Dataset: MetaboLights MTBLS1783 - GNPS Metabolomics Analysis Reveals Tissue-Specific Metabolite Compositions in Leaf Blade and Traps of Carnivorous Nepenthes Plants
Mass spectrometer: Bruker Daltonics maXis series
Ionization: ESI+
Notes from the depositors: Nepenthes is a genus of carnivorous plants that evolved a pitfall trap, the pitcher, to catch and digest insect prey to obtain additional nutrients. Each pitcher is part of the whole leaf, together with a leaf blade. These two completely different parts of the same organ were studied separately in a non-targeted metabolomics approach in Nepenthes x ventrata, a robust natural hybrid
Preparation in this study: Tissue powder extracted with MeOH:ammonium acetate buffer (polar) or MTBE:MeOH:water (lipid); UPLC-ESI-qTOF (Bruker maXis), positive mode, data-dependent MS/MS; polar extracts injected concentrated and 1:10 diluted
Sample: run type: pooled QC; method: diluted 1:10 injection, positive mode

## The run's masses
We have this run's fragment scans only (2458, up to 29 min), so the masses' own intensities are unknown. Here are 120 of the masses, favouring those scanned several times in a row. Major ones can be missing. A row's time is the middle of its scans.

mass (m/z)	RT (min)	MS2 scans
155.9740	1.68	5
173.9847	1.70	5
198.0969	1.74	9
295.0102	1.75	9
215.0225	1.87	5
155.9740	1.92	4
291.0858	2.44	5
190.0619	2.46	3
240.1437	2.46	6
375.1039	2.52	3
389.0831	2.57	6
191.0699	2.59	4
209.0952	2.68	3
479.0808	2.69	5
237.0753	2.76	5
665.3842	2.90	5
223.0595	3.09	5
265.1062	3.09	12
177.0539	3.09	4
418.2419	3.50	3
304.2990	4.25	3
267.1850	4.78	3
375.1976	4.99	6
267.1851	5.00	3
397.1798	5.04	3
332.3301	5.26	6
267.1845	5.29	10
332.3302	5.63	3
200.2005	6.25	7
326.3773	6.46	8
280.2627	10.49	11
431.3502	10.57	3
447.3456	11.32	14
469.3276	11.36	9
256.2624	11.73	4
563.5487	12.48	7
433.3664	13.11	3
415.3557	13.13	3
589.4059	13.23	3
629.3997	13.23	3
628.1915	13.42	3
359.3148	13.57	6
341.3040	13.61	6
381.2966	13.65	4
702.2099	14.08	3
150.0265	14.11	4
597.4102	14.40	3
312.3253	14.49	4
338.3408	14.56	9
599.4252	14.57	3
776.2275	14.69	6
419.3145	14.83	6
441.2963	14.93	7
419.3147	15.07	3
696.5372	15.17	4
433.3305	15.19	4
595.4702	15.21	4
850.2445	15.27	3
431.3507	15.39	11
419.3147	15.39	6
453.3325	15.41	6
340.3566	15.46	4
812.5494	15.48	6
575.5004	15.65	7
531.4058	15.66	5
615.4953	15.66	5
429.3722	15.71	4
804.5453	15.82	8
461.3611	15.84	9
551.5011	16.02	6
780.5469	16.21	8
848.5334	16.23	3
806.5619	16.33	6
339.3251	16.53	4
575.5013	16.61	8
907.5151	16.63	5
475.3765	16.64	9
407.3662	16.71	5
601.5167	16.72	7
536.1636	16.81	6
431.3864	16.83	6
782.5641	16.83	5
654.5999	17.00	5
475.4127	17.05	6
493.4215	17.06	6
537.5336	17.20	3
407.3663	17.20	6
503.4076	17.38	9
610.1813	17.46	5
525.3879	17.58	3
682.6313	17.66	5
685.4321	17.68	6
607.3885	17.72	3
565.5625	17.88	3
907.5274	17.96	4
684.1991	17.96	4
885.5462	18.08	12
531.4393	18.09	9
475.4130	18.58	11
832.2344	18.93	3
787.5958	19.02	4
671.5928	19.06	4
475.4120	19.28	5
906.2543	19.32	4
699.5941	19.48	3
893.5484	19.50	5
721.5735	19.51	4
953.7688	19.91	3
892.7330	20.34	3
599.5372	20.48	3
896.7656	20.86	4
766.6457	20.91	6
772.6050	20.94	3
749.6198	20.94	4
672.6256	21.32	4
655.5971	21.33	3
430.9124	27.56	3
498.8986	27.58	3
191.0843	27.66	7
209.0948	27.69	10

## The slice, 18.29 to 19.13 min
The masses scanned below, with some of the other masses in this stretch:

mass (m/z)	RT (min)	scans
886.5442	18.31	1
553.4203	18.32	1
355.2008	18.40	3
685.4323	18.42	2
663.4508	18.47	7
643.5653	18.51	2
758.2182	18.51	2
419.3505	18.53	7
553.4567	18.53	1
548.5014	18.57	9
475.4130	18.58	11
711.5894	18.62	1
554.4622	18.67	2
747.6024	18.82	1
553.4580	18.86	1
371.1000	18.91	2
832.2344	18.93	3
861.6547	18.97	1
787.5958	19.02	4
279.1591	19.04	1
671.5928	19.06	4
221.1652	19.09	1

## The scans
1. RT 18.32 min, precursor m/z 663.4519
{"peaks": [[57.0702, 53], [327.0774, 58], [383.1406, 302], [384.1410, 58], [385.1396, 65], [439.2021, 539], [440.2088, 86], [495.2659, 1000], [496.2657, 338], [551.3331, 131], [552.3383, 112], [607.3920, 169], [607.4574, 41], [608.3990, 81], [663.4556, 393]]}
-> [M+H]+ of C42H63O4P, probably Tris(2,4-di-tert-butylphenyl)phosphate, CC(C)(C)c1ccc(OP(=O)(Oc2ccc(C(C)(C)C)cc2C(C)(C)C)Oc2ccc(C(C)(C)C)cc2C(C)(C)C)c(C(C)(C)C)c1. (p = 0.82). Likely class: Organic phosphoric acids and derivatives.
Peaks: m/z 663.4556 C42H64O4P+ (precursor); m/z 607.3920 C38H56O4P+ (loss of C4H8); m/z 552.3383 C34H49O4P+•; m/z 495.2659 C30H40O4P+; m/z 439.2021 C26H32O4P+; m/z 383.1406 C22H24O4P+; m/z 327.0774 C18H16O4P+; m/z 57.0702 C4H9+ (piece *C(C)(C)C)
Candidates for C42H63O4P [M+H]+, with the chance of each: Tris(2,4-di-tert-butylphenyl)phosphate, CC(C)(C)c1ccc(OP(=O)(Oc2ccc(C(C)(C)C)cc2C(C)(C)C)Oc2ccc(C(C)(C)C)cc2C(C)(C)C)c(C(C)(C)C)c1 (82%); something else (18%)

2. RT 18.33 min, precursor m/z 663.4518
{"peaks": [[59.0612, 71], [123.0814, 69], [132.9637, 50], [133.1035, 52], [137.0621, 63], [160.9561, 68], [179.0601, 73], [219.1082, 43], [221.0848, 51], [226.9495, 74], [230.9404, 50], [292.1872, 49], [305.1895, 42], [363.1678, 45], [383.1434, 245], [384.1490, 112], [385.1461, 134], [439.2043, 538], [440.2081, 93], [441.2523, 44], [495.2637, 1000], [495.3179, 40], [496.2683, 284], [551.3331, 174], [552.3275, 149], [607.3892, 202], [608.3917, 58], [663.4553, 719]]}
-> [M+H]+ of C42H63O4P, probably Tris(2,4-di-tert-butylphenyl)phosphate, CC(C)(C)c1ccc(OP(=O)(Oc2ccc(C(C)(C)C)cc2C(C)(C)C)Oc2ccc(C(C)(C)C)cc2C(C)(C)C)c(C(C)(C)C)c1. This scan alone may not settle the call. (p = 0.77).
Peaks: m/z 663.4553 C42H64O4P+ (precursor); m/z 607.3892 C38H56O4P+ (loss of C4H8); m/z 495.2637 C30H40O4P+; m/z 441.2523 C27H38O3P+; m/z 439.2043 C26H32O4P+; m/z 305.1895 C22H25O+
Candidates for C42H63O4P [M+H]+, with the chance of each: Tris(2,4-di-tert-butylphenyl)phosphate, CC(C)(C)c1ccc(OP(=O)(Oc2ccc(C(C)(C)C)cc2C(C)(C)C)Oc2ccc(C(C)(C)C)cc2C(C)(C)C)c(C(C)(C)C)c1 (77%); tris(3,5-ditert-butylphenyl) phosphate, CC(C)(C)c1cc(OP(=O)(Oc2cc(C(C)(C)C)cc(C(C)(C)C)c2)Oc2cc(C(C)(C)C)cc(C(C)(C)C)c2)cc(C(C)(C)C)c1 (3%); something else (20%)

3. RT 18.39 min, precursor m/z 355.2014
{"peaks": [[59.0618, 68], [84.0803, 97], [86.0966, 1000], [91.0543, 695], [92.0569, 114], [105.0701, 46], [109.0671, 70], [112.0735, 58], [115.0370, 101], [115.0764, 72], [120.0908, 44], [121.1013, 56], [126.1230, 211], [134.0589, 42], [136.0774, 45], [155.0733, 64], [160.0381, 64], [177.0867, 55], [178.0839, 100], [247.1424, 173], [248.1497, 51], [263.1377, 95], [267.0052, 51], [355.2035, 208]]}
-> Best ion formula, uncertain: C21H27N2O3+. This scan alone may not settle the call. (p = 0.85).
Peaks: m/z 355.2035 C21H27N2O3+ (precursor); m/z 263.1377 C14H19N2O3+ (loss of C7H8); m/z 247.1424 C14H19N2O2+; m/z 160.0381 C9H6NO2+; m/z 134.0589 C8H8NO+; m/z 121.1013 C9H13+; m/z 105.0701 C8H9+; m/z 91.0543 C7H7+; m/z 86.0966 C5H12N+; m/z 84.0803 C5H10N+

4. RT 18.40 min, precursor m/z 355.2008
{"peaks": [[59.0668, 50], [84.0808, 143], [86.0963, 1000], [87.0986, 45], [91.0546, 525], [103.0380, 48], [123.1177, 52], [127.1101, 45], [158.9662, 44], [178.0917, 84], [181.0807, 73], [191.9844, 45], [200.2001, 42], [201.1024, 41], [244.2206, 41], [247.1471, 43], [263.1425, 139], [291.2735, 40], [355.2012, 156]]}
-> Best ion formula, uncertain: C21H27N2O3+. This scan alone may not settle the call. (p = 0.85).
Peaks: m/z 355.2012 C21H27N2O3+ (precursor); m/z 263.1425 C19H19O+ (loss of C2H8N2O2); m/z 247.1471 C19H19+; m/z 201.1024 C12H13N2O+; m/z 123.1177 C9H15+; m/z 103.0380 C4H7O3+; m/z 91.0546 C7H7+; m/z 86.0963 C5H12N+; m/z 84.0808 C5H10N+

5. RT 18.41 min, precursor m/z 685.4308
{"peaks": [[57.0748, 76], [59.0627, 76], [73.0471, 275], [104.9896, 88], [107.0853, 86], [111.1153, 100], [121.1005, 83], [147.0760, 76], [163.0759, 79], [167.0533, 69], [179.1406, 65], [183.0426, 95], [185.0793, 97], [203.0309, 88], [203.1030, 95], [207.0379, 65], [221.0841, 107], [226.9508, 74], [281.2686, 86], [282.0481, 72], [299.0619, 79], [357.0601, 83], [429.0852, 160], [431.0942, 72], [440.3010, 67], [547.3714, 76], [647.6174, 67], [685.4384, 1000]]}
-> Best ion formula, uncertain: C42H63NaO4P+. Another ion of the same compound would help confirm this.

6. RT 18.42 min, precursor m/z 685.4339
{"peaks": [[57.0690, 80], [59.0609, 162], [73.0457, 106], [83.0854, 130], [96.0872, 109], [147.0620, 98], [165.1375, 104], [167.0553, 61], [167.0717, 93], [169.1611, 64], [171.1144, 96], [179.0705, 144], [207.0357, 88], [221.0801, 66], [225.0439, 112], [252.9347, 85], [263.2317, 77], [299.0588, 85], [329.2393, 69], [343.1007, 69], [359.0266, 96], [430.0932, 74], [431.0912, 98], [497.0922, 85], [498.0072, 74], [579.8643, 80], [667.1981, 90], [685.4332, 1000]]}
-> Ion formula C42H63NaO4P+; adduct and structure open. Another ion of the same compound would help confirm this.

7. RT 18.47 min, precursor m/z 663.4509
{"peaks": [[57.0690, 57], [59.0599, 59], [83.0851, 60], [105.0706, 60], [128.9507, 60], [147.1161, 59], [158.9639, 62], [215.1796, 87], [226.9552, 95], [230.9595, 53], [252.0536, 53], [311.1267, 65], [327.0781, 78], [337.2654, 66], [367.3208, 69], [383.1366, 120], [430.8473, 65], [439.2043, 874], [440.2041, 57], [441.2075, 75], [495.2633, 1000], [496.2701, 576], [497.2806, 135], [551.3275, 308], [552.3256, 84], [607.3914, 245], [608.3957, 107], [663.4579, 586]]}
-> C42H63O4P, [M+H]+: Tris(2,4-di-tert-butylphenyl)phosphate or an isomer (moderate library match). c1(C(C)(C)C)cc(C(C)(C)C)ccc1OP(=O)(Oc1ccc(C(C)(C)C)cc1C(C)(C)C)Oc1ccc(C(C)(C)C)cc1C(C)(C)C.
Peaks: m/z 663.4579 C42H64O4P+ (precursor); m/z 607.3914 C38H56O4P+ (loss of C4H8); m/z 551.3275 C34H48O4P+; m/z 496.2701 C30H41O4P+•; m/z 495.2633 C30H40O4P+; m/z 439.2043 C26H32O4P+

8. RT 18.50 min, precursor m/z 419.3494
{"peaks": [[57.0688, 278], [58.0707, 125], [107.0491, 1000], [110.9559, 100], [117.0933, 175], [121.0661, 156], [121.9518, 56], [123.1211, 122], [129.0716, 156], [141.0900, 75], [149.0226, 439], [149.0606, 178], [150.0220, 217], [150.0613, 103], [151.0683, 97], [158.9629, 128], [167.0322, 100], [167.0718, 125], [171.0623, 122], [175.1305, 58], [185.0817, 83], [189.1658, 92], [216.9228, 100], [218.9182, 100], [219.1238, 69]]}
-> Ion C27H47O3+, likely [M+H]+ of C27H46O3; structure open.

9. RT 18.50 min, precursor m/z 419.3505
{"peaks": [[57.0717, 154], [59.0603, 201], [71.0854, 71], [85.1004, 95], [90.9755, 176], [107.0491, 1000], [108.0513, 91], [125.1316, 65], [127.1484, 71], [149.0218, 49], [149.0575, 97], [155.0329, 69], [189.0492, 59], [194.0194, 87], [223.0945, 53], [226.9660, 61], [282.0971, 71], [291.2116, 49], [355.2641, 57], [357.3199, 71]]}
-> Tentatively octadecyl 3-(4-hydroxyphenyl)propanoate, CCCCCCCCCCCCCCCCCCOC(=O)CCc1ccc(O)cc1 or a related isomer (C27H46O3, [M+H]+). This scan alone may not settle the call. (p = 0.57).
Peaks: m/z 127.1484 C9H19+; m/z 125.1316 C9H17+; m/z 107.0491 C7H7O+; m/z 85.1004 C6H13+; m/z 71.0854 C5H11+

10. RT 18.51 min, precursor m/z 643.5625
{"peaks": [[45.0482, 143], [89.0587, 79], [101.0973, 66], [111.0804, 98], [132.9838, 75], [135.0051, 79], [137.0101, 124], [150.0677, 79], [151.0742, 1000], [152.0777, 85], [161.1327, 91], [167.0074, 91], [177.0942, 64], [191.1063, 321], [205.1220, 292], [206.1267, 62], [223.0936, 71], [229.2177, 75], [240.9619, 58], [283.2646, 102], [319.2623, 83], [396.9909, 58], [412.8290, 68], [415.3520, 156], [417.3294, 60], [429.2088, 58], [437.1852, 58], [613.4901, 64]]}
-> Best ion formula, uncertain: C42H75O4+. (p = 0.83).
Peaks: m/z 319.2623 C21H35O2+; m/z 283.2646 C18H35O2+; m/z 205.1220 C13H17O2+; m/z 191.1063 C12H15O2+; m/z 161.1327 C12H17+; m/z 151.0742 C9H11O2+; m/z 111.0804 C7H11O+

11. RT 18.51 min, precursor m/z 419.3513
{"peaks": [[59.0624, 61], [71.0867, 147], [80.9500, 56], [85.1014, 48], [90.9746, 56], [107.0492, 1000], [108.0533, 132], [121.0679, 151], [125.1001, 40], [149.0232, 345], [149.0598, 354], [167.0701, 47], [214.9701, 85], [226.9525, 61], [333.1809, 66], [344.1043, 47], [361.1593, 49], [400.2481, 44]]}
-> Ion C27H47O3+, likely [M+H]+ of C27H46O3; structure open. This scan alone may not settle the call. (p = 0.93).
Peaks: m/z 167.0701 C9H11O3+; m/z 149.0598 C9H9O2+; m/z 107.0492 C7H7O+; m/z 85.1014 C6H13+
Candidates for C27H46O3 [M+H]+, with the chance of each: octadecyl 3-(4-hydroxyphenyl)propanoate, CCCCCCCCCCCCCCCCCCOC(=O)CCc1ccc(O)cc1 (29%); something else (71%)

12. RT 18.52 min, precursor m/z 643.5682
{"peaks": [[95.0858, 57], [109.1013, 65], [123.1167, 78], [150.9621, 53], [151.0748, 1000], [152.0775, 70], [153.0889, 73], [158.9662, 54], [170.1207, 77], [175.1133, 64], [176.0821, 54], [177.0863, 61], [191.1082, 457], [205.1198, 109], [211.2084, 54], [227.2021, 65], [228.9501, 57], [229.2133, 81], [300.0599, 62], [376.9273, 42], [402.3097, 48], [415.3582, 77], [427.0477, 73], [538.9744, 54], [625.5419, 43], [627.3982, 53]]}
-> Best ion formula, uncertain: C42H75O4+. This scan alone may not settle the call. (p = 0.81).
Peaks: m/z 415.3582 C28H47O2+; m/z 151.0748 C9H11O2+; m/z 123.1167 C9H15+; m/z 109.1013 C8H13+; m/z 95.0858 C7H11+

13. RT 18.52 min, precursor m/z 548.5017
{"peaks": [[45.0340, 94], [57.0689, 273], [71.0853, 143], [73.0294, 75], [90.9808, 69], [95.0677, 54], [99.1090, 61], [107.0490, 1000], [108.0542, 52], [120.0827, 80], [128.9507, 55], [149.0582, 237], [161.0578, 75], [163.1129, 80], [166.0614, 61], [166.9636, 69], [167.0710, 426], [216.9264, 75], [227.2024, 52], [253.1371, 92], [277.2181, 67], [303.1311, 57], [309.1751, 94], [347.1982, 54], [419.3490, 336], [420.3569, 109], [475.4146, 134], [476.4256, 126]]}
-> Tentatively Irganox 1076, CCCCCCCCCCCCCCCCCCOC(=O)CCc1cc(C(C)(C)C)c(O)c(C(C)(C)C)c1 or a related isomer (C35H62O3, [M+NH4]+). (p = 0.68).
Peaks: m/z 475.4146 C31H55O3+ (loss of C4H11N); m/z 420.3569 C27H48O3+•; m/z 419.3490 C27H47O3+; m/z 167.0710 C9H11O3+; m/z 107.0490 C7H7O+; m/z 71.0853 C5H11+; m/z 57.0689 C4H9+; m/z 45.0340 C2H5O+

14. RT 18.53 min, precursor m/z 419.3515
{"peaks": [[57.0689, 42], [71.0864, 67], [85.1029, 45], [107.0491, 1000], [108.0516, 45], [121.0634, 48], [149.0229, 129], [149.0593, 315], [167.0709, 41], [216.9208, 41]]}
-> Ion C27H47O3+, likely [M+H]+ of C27H46O3; structure open. (p = 0.95).
Peaks: m/z 167.0709 C9H11O3+; m/z 149.0593 C9H9O2+; m/z 107.0491 C7H7O+; m/z 71.0864 C5H11+; m/z 57.0689 C4H9+
Candidates for C27H46O3 [M+H]+, with the chance of each: octadecyl 3-(4-hydroxyphenyl)propanoate, CCCCCCCCCCCCCCCCCCOC(=O)CCc1ccc(O)cc1 (29%); something else (71%)

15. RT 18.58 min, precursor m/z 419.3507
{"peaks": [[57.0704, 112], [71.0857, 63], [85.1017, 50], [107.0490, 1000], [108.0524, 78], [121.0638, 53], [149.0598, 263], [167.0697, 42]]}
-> Ion C27H47O3+, likely [M+H]+ of C27H46O3; structure open. (p = 0.97). Likely class: Fatty Acyls.
Peaks: m/z 167.0697 C9H11O3+; m/z 149.0598 C9H9O2+; m/z 121.0638 C8H9O+; m/z 107.0490 C7H7O+; m/z 85.1017 C6H13+; m/z 71.0857 C5H11+; m/z 57.0704 C4H9+
Candidates for C27H46O3 [M+H]+, with the chance of each: octadecyl 3-(4-hydroxyphenyl)propanoate, CCCCCCCCCCCCCCCCCCOC(=O)CCc1ccc(O)cc1 (29%); something else (71%)

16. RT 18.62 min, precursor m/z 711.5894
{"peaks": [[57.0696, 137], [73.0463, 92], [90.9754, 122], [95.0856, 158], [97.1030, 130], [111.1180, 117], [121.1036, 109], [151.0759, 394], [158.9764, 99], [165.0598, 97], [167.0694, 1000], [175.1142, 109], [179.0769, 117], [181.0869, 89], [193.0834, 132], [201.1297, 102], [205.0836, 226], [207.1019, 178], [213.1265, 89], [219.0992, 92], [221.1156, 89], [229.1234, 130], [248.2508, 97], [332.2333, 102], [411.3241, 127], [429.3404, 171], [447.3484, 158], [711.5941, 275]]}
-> Ion formula C46H79O5+; adduct and structure open. (p = 0.90).
Peaks: m/z 711.5941 C46H79O5+ (precursor); m/z 447.3484 C28H47O4+; m/z 411.3241 C28H43O2+; m/z 332.2333 C21H32O3+•; m/z 229.1234 C15H17O2+; m/z 221.1156 C13H17O3+; m/z 213.1265 C15H17O+; m/z 207.1019 C12H15O3+; m/z 167.0694 C9H11O3+; m/z 151.0759 C9H11O2+; m/z 95.0856 C7H11+; m/z 57.0696 C4H9+

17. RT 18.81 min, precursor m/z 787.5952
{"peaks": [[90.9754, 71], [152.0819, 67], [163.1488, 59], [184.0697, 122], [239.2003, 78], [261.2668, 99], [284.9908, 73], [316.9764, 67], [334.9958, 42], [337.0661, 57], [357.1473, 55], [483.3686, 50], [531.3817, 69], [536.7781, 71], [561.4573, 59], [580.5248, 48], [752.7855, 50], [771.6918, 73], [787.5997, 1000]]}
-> Best ion formula, uncertain: C43H84N2O8P+.

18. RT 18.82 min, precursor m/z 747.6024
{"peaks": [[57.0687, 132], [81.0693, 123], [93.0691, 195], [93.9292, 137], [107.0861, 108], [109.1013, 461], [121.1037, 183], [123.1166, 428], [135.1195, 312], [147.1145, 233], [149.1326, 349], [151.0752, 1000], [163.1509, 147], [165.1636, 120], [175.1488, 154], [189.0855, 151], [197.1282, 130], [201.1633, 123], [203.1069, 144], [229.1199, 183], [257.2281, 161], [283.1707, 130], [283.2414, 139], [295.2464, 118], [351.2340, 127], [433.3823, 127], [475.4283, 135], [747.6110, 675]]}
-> By mass alone: 165.1636 C12H21+, 149.1326 C11H17+, 123.1166 C9H15+, 109.1013 C8H13+, 107.0861 C8H11+, 93.0691 C7H9+, 81.0693 C6H9+.

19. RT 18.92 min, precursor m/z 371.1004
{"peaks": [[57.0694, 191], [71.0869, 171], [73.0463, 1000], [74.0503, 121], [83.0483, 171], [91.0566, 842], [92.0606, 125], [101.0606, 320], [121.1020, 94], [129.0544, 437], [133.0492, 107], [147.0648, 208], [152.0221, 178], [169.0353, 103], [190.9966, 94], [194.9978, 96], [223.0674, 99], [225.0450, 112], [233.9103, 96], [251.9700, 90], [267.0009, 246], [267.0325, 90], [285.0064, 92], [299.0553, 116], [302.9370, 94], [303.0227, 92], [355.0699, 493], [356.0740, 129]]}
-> Losses from the precursor: C6H10O4 to 225.0450. By mass alone: 121.1020 C9H13+, 101.0606 C5H9O2+, 57.0694 C4H9+.

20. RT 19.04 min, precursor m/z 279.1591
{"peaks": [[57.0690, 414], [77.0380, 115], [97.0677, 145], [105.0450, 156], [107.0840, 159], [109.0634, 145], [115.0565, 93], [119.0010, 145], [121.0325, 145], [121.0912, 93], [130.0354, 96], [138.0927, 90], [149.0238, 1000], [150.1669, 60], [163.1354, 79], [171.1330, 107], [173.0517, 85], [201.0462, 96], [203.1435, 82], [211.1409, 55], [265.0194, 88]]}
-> Ion C16H23O4+, likely [M+H]+ of C16H22O4; structure open. (p = 0.88).
Peaks: m/z 203.1435 C14H19O+ (loss of C2H4O3); m/z 149.0238 C8H5O3+; m/z 77.0380 C6H5+; m/z 57.0690 C4H9+
Candidates for C16H22O4 [M+H]+, with the chance of each: Diisobutyl phthalate, CC(C)COC(=O)c1ccccc1C(=O)OCC(C)C (29%); Dibutyl phthalate, CCCCOC(=O)c1ccccc1C(=O)OCCCC (14%); O=C1CCC2(CC1)OOC1(O2)C2CC3CC(C2)CC1C3 (6%); Butyl isobutyl phthalate, CCCCOC(=O)c1ccccc1C(=O)OCC(C)C (3%); something else (48%)

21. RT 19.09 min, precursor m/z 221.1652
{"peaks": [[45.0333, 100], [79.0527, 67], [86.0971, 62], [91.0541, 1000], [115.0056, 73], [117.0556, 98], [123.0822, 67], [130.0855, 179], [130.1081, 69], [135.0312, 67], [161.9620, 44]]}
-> Ion formula C13H21N2O+; adduct and structure open. This scan alone may not settle the call. (p = 0.97).
Peaks: m/z 91.0541 C7H7+; m/z 86.0971 C5H12N+; m/z 45.0333 C2H5O+

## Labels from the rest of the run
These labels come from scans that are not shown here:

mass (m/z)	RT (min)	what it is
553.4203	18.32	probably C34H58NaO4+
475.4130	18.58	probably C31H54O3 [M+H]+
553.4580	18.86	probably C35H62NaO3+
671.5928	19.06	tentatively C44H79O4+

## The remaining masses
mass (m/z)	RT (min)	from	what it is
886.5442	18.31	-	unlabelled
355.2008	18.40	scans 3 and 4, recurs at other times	tentatively C21H27N2O3+ (perhaps background, or a peak's tail)
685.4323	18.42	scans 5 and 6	tentatively C42H63NaO4P+
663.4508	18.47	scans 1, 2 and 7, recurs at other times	likely Tris(2,4-di-tert-butylphenyl)phosphate, C42H63O4P [M+H]+, usually a lab contaminant (perhaps background, or a peak's tail)
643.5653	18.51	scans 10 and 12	tentatively C42H75O4+
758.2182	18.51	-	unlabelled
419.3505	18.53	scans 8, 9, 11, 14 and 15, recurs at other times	tentatively octadecyl 3-(4-hydroxyphenyl)propanoate or an isomer, C27H46O3 [M+H]+, usually a lab contaminant (perhaps background, or a peak's tail)
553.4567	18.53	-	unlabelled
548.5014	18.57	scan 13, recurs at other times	tentatively Irganox 1076 or an isomer, C35H62O3 [M+NH4]+, usually a lab contaminant (perhaps background, or a peak's tail)
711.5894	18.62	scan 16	C46H79O5+
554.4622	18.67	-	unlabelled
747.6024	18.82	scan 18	unlabelled
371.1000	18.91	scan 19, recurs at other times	unlabelled (perhaps background, or a peak's tail)
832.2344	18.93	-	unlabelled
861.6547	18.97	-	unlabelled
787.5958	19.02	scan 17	tentatively C43H84N2O8P+
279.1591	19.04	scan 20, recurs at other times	probably C16H22O4 [M+H]+ (perhaps background, or a peak's tail)
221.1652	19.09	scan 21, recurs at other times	probably C13H21N2O+ (perhaps background, or a peak's tail)